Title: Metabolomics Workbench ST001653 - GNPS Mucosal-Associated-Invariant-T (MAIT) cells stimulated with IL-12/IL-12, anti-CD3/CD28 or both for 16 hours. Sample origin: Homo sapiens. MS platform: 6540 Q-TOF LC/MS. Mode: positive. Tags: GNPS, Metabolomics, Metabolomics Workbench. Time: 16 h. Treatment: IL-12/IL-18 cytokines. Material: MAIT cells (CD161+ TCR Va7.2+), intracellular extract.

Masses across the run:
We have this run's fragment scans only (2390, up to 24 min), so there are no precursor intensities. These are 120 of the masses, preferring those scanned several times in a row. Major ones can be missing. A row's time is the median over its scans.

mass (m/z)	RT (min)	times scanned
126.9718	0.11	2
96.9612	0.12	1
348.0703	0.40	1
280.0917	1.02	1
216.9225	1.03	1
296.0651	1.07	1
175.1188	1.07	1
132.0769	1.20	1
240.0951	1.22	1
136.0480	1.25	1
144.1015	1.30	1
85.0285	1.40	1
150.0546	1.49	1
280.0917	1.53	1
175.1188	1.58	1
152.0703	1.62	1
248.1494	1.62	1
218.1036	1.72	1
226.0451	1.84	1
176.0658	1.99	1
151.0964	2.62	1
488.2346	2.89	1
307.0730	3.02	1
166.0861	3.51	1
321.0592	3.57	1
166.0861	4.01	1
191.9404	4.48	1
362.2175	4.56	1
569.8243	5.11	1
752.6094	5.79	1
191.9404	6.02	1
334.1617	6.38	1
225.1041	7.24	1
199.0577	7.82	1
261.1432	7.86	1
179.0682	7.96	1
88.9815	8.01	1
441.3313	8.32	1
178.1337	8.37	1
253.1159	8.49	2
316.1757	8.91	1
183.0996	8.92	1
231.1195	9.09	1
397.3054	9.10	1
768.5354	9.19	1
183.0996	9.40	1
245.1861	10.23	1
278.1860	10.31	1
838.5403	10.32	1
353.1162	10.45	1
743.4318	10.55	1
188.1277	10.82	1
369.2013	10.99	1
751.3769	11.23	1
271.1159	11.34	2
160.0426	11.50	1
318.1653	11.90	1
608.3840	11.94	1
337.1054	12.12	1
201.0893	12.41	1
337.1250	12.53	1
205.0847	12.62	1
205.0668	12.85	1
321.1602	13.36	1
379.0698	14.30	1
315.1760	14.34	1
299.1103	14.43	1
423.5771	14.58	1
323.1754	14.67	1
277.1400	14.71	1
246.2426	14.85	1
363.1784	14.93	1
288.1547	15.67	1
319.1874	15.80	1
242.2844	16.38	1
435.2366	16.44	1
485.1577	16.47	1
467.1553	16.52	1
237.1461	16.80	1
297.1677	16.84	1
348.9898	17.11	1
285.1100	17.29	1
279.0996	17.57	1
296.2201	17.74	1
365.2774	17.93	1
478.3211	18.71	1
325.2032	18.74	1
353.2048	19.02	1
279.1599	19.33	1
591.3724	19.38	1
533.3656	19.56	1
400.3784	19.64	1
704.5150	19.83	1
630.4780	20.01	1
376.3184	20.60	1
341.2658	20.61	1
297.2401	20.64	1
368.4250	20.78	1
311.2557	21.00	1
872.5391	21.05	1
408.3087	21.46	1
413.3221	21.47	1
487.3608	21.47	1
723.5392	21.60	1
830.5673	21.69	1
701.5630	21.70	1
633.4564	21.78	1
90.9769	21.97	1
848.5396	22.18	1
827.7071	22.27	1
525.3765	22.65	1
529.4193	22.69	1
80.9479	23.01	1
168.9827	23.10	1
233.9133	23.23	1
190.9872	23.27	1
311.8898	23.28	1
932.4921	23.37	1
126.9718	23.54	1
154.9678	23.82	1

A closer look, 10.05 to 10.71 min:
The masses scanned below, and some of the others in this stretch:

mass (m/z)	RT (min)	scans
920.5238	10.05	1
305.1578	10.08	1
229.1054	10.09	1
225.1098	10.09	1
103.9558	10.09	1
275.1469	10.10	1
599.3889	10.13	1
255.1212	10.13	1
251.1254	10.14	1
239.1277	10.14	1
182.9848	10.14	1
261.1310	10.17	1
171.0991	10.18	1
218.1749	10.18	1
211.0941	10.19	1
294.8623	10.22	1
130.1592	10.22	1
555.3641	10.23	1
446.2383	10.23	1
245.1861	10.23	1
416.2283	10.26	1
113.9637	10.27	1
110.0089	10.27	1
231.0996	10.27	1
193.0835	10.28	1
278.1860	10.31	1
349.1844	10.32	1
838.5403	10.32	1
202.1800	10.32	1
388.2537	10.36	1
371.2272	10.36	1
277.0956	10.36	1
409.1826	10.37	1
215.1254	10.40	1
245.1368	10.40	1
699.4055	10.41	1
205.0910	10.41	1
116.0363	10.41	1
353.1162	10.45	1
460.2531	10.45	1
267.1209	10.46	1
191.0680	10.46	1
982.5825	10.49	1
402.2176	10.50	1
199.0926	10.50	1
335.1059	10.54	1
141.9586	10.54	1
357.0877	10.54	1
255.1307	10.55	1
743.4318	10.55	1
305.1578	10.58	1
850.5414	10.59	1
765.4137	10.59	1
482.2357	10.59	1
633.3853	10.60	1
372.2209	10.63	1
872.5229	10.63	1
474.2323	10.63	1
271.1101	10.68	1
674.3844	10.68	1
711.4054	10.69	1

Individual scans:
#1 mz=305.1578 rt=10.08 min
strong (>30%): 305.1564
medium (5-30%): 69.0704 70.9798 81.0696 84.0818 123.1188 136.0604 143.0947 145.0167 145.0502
Fragments with one fitting formula: 81.0696 C6H9+, 69.0704 C5H9+. No confident formula. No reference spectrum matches.

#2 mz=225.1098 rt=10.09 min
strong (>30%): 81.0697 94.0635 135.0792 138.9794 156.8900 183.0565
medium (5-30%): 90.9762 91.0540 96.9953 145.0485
Fragments with one fitting formula: 81.0697 C6H9+. No confident formula. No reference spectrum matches.

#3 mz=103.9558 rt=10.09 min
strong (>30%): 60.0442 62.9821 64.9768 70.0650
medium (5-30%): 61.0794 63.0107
Likely inorganic or metal-containing ion. A better scan would help confirm this. (p = 0.78)

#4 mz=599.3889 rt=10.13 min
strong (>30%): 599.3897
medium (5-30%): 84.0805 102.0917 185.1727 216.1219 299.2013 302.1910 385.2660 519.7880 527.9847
Fragments with one fitting formula: 102.0917 C5H12NO+, 84.0805 C5H10N+. Often a marker: 84.0805 (lysine or pipecolate immonium); isomers are possible. No confident formula. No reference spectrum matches.

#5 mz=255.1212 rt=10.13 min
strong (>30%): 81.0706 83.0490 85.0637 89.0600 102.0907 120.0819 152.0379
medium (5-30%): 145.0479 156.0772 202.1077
Fragments with one fitting formula: 89.0600 C4H9O2+, 81.0706 C6H9+. Often a marker: 89.0600 (polyethylene glycol unit); isomers are possible. No confident formula. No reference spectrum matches.

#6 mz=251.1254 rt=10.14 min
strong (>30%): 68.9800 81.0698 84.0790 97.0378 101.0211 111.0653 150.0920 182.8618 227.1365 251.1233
Fragments with one fitting formula: 81.0698 C6H9+. No confident formula. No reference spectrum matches.

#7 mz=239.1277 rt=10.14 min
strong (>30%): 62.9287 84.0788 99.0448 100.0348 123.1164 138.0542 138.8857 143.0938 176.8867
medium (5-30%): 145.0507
Fragments with one fitting formula: 123.1164 C9H15+, 99.0448 C5H7O2+. No confident formula. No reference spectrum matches.

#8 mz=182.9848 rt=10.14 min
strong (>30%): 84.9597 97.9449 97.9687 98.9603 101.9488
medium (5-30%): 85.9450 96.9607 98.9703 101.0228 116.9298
Likely inorganic or metal-containing ion. (p = 0.65)

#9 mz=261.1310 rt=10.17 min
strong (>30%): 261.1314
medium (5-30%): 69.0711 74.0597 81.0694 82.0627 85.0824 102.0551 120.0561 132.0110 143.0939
Fragments with one fitting formula: 102.0551 C4H8NO2+, 81.0694 C6H9+, 74.0597 C3H8NO+. No confident formula. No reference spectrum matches.

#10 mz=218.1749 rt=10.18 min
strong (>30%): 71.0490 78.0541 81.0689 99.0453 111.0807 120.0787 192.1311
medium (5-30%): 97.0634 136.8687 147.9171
Ion formula probably C11H24NO3+. (p = 0.81).
Fragment ions: 111.0807 C7H11O+ | 81.0689 C6H9+ | 78.0541 C2H8NO2+ | 71.0490 C4H7O+

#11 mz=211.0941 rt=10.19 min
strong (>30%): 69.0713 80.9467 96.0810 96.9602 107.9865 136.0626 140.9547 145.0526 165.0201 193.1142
Mass differences fit C2H5NO2 to 136.0626. No confident formula. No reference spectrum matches.

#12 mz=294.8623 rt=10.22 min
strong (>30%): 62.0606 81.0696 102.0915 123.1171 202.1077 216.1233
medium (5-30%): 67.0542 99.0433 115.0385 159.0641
Fragments with one fitting formula: 81.0696 C6H9+, 67.0542 C5H7+, 62.0606 C2H8NO+. No confident formula. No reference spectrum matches.

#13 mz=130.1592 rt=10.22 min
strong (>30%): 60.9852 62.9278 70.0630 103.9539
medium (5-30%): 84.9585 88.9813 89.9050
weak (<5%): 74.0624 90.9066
Ion formula probably C8H20N+. A better scan would help confirm this. Some main peaks are unassigned, so the spectrum may be mixed.

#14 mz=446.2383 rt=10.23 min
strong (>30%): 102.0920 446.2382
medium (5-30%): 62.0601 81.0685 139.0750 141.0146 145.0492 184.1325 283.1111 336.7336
Fragments with one fitting formula: 102.0920 C5H12NO+, 62.0601 C2H8NO+. No confident formula. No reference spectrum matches.

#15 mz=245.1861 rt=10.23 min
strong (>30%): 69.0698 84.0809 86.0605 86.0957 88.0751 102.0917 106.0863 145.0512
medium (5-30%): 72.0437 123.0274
Ion C12H25N2O3+, likely [M+H]+ of C12H24N2O3; structure open. (p = 0.83). Likely class: Carboxylic acids and derivatives.
Fragment ions: 106.0863 C4H12NO2+ | 102.0917 C5H12NO+ | 88.0751 C4H10NO+ | 86.0957 C5H12N+ | 86.0605 C4H8NO+ | 84.0809 C5H10N+ | 72.0437 C3H6NO+ | 69.0698 C5H9+

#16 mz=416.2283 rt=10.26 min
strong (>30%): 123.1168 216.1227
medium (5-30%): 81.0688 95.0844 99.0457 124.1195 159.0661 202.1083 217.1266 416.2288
Ion C20H34NO8+, likely [M+H]+ of C20H33NO8; structure open. A better scan would help confirm this. (p = 0.89).
Fragment ions: 416.2288 C20H34NO8+ precursor | 216.1227 C10H18NO4+ | 202.1083 C9H16NO4+ | 123.1168 C9H15+

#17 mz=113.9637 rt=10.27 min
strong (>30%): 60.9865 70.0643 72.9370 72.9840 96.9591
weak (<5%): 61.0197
Likely inorganic or metal-containing ion. (p = 0.80)

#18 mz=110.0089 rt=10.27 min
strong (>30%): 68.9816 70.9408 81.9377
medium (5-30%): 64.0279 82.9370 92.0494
Likely inorganic or metal-containing ion. (p = 0.80)

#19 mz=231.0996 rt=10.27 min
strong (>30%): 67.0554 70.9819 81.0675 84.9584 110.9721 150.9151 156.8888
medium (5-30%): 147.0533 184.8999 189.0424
No confident formula. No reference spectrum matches.

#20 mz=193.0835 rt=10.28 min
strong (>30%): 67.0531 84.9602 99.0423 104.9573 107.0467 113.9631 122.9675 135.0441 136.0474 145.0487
No confident formula. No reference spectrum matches.

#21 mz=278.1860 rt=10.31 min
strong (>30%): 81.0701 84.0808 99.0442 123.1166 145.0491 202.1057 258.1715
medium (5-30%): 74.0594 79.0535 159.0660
Fragments with one fitting formula: 123.1166 C9H15+, 99.0442 C5H7O2+, 84.0808 C5H10N+, 81.0701 C6H9+, 79.0535 C6H7+, 74.0594 C3H8NO+. Often a marker: 84.0808 (lysine or pipecolate immonium); isomers are possible. No confident formula. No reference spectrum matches.

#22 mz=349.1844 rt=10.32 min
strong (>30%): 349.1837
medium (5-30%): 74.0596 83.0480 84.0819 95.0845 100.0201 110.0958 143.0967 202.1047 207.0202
Fragments with one fitting formula: 110.0958 C7H12N+, 74.0596 C3H8NO+. No confident formula. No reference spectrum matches.

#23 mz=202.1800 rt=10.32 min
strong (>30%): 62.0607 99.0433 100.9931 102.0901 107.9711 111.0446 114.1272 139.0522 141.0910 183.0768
Ion C11H24NO2+, likely [M+H]+ of C11H23NO2; structure open. Some main peaks are unassigned, so the spectrum may be mixed.

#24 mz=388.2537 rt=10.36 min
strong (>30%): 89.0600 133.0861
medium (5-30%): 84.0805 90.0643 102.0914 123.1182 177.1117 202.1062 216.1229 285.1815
[M+NH4]+ of C16H34O9, probably Octaethylene glycol, OCCOCCOCCOCCOCCOCCOCCOCCO. (p = 0.83).
Fragment ions: 202.1062 C9H16NO4+ | 177.1117 C8H17O4+ | 133.0861 C6H13O3+ | 89.0600 C4H9O2+
Structure candidates for C16H34O9 [M+NH4]+, most likely first: Octaethylene glycol, OCCOCCOCCOCCOCCOCCOCCOCCO: 0.83 | other: 0.17

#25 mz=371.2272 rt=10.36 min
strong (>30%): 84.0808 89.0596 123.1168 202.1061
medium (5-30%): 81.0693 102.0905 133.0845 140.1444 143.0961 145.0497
Elutes with scan 24, and together they fit one molecule, C16H34O9, as [M+NH4]+ there and [M+H]+ here. Without that clue: Fragments with one fitting formula: 123.1168 C9H15+, 89.0596 C4H9O2+, 84.0808 C5H10N+, 81.0693 C6H9+. Often a marker: 89.0596 (polyethylene glycol unit), 84.0808 (lysine or pipecolate immonium); isomers are possible. No confident formula. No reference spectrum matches.

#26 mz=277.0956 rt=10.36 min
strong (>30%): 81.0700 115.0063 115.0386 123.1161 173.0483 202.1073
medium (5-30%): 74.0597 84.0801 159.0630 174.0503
Fragments with one fitting formula: 123.1161 C9H15+, 115.0386 C5H7O3+, 84.0801 C5H10N+, 81.0700 C6H9+, 74.0597 C3H8NO+. Often a marker: 84.0801 (lysine or pipecolate immonium); isomers are possible. Ranked ion formulas (unconfirmed): C9H17N4O4S+, score 0.44. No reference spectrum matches.

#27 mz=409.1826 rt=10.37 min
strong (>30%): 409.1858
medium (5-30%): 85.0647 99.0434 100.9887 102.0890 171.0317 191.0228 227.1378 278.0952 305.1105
Appears at about the same time as scan 24, and together they fit one molecule, C16H34O9, as [M+NH4]+ there and [M+K]+ here. So this ion is probably C16H34KO9+.

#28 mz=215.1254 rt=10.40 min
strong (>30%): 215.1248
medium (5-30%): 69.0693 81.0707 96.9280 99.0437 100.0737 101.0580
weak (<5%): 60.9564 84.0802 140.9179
Fragments with one fitting formula: 84.0802 C5H10N+, 69.0693 C5H9+. Often a marker: 84.0802 (lysine or pipecolate immonium); isomers are possible. No confident formula. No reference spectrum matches.

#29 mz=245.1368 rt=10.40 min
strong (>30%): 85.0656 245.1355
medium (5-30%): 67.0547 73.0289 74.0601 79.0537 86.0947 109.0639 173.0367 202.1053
Fragments with one fitting formula: 79.0537 C6H7+, 74.0601 C3H8NO+, 67.0547 C5H7+. No confident formula. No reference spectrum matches.

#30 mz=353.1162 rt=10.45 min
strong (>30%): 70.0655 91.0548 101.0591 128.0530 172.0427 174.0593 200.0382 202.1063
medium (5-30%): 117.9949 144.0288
Ion C16H21N2O5S+, likely [M+H]+ of C16H20N2O5S; structure open. (p = 0.93). Likely class: Carboxylic acids and derivatives.
Fragment ions: 202.1063 C9H16NO4+ | 200.0382 C8H10NO3S+ | 172.0427 C7H10NO2S+ | 144.0288 C5H6NO4+ | 128.0530 C6H10NS+ | 117.9949 C3H4NO2S+ | 101.0591 C5H9O2+ | 91.0548 C7H7+ | 70.0655 C4H8N+
Structure candidates for C16H20N2O5S [M+H]+, most likely first: Benzylpenicilloic acid, CC1(C)SC(C(NC(=O)Cc2ccccc2)C(=O)O)NC1C(=O)O: 0.33 | CC1(C)C(C(=O)O)N2C(=O)C(NC(=O)Cc3ccccc3)C2[SH]1O: 0.14 | other: 0.53

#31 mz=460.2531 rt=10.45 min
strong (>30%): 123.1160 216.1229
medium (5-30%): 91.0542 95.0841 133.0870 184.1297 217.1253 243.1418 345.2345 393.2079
Fragments with one fitting formula: 123.1160 C9H15+, 91.0542 C7H7+. No confident formula. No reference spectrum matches.

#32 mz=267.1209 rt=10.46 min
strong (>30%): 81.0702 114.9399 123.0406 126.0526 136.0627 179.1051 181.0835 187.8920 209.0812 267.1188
Fragments with one fitting formula: 81.0702 C6H9+. No confident formula. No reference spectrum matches.

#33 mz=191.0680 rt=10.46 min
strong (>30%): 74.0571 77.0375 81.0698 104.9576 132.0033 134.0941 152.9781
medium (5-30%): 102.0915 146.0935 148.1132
Fragments with one fitting formula: 102.0915 C5H12NO+, 81.0698 C6H9+. No confident formula. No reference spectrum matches.

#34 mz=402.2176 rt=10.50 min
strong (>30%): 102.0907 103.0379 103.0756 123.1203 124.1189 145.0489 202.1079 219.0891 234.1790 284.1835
Fragments with one fitting formula: 103.0756 C5H11O2+. No confident formula. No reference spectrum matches.

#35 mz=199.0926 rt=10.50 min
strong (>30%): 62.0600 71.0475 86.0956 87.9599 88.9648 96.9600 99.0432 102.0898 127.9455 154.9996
Fragments with one fitting formula: 62.0600 C2H8NO+. No confident formula. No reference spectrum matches.

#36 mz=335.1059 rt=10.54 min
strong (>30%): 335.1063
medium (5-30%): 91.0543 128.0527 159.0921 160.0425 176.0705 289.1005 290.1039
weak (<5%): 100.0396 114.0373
Tentative: Penicillin G (C16H18N2O4S, [M+H]+), CC1(C)SC2C(NC(=O)Cc3ccccc3)C(=O)N2C1C(=O)O, or a close isomer. Compound class: Organic acids and derivatives / Carboxylic acids and derivatives.
Fragment ions: 335.1063 C16H19N2O4S+ precursor | 289.1005 C15H17N2O2S+ loss of CH2O2 | 176.0705 C10H10NO2+ | 160.0425 C6H10NO2S+ | 159.0921 C10H11N2+ | 128.0527 C6H10NS+ | 114.0373 C5H8NS+ | 91.0543 C7H7+

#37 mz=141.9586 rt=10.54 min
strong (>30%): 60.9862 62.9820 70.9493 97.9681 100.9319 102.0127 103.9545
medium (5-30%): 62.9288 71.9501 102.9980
Likely inorganic or metal-containing ion. (p = 0.65)

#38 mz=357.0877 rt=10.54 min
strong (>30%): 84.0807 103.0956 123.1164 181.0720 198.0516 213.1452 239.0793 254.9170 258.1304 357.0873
Comes out with scan 36, and together they fit one molecule, C16H18N2O4S, as [M+H]+ there and [M+Na]+ here. [M+Na]+ of C16H18N2O4S; a weak lead is Penicillin G, CC1(C)SC2C(NC(=O)Cc3ccccc3)C(=O)N2C1C(=O)O or something close to it.

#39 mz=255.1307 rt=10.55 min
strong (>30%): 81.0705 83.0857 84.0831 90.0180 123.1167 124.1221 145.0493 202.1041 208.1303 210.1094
Mass differences fit CH3NO to 210.1094. Fragments with one fitting formula: 83.0857 C6H11+, 81.0705 C6H9+. No confident formula. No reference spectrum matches.

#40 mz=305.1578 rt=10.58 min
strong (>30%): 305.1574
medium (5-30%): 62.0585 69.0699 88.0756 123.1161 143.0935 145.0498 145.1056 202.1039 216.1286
Fragments with one fitting formula: 123.1161 C9H15+, 88.0756 C4H10NO+, 69.0699 C5H9+. No confident formula. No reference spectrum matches.

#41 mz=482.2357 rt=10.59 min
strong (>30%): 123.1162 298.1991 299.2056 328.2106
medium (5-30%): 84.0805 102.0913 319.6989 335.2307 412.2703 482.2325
Fragments with one fitting formula: 123.1162 C9H15+, 102.0913 C5H12NO+, 84.0805 C5H10N+. Often a marker: 84.0805 (lysine or pipecolate immonium); isomers are possible. No confident formula. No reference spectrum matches.

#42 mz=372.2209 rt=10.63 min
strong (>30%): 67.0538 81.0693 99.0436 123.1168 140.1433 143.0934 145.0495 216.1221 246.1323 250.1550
Fragments with one fitting formula: 140.1433 C9H18N+, 123.1168 C9H15+, 81.0693 C6H9+, 67.0538 C5H7+. Ranked ion formulas (unconfirmed): C19H34NO4S+, score 0.26. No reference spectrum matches.

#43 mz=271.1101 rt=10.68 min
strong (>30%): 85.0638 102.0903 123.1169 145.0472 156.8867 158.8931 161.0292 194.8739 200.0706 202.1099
Fragments with one fitting formula: 123.1169 C9H15+. No confident formula. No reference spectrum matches.

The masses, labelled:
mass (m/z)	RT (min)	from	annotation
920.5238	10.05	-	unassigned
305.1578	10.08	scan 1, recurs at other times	unassigned (perhaps background, or a peak's tail)
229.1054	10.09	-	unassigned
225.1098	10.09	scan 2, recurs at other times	unassigned (perhaps background, or a peak's tail)
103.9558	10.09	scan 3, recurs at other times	probably an inorganic or metal-containing ion (perhaps background, or a peak's tail)
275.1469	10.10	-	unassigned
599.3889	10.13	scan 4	unassigned
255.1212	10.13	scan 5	unassigned
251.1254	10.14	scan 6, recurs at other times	unassigned (perhaps background, or a peak's tail)
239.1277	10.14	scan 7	unassigned
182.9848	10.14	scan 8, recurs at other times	probably an inorganic or metal-containing ion (perhaps background, or a peak's tail)
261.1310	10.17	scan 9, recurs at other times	unassigned (perhaps background, or a peak's tail)
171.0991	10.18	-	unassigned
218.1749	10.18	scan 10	tentatively C11H24NO3+
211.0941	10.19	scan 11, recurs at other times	unassigned (perhaps background, or a peak's tail)
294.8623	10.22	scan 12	unassigned
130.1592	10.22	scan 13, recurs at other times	tentatively C8H20N+ (the spectrum may be mixed) (perhaps background, or a peak's tail)
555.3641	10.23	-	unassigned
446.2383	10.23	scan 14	unassigned
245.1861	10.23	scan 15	probably C12H24N2O3 [M+H]+
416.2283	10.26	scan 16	probably C20H33NO8 [M+H]+
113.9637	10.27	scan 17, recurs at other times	probably an inorganic or metal-containing ion (perhaps background, or a peak's tail)
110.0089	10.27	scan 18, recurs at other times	probably an inorganic or metal-containing ion (perhaps background, or a peak's tail)
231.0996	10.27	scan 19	unassigned
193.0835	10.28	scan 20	unassigned
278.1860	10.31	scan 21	unassigned
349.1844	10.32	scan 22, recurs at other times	unassigned (perhaps background, or a peak's tail)
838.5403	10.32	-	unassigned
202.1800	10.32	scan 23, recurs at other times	probably C11H23NO2 [M+H]+ (the spectrum may be mixed) (perhaps background, or a peak's tail)
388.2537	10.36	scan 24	likely Octaethylene glycol, C16H34O9 [M+NH4]+, usually a lab contaminant
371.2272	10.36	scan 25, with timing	probably [M+H]+ of the molecule that gives 388.2537 (likely Octaethylene glycol), usually a lab contaminant
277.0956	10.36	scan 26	unassigned
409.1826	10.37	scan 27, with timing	probably [M+K]+ of the molecule that gives 388.2537 (likely Octaethylene glycol), usually a lab contaminant
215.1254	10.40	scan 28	unassigned
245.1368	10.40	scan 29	unassigned
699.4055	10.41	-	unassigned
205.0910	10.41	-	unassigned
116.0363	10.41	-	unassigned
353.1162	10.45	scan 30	probably C16H20N2O5S [M+H]+
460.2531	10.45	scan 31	unassigned
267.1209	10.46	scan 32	unassigned
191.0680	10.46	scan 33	unassigned
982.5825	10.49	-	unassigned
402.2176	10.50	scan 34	unassigned
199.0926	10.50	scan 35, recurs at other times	unassigned (perhaps background, or a peak's tail)
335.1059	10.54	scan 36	tentatively Penicillin G or an isomer, C16H18N2O4S [M+H]+
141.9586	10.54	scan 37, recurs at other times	probably an inorganic or metal-containing ion (perhaps background, or a peak's tail)
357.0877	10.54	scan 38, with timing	probably [M+Na]+ of the molecule that gives 335.1059 (tentatively Penicillin G or an isomer)
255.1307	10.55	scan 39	unassigned
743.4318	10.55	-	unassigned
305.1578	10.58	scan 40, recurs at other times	unassigned (perhaps background, or a peak's tail)
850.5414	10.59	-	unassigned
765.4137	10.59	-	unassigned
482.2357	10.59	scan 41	unassigned
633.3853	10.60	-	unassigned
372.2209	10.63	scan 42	unassigned
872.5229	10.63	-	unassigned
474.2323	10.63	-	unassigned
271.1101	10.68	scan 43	unassigned
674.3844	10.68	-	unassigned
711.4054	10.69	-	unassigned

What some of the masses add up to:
- At 10.36 min, 3 masses probably come from one molecule, likely Octaethylene glycol (C16H34O9), usually a lab contaminant: 388.2537 [M+NH4]+, 371.2272 [M+H]+ and 409.1826 [M+K]+.
- At 10.54 min, 2 masses probably come from one molecule, tentatively Penicillin G or an isomer (C16H18N2O4S): 335.1059 [M+H]+ and 357.0877 [M+Na]+.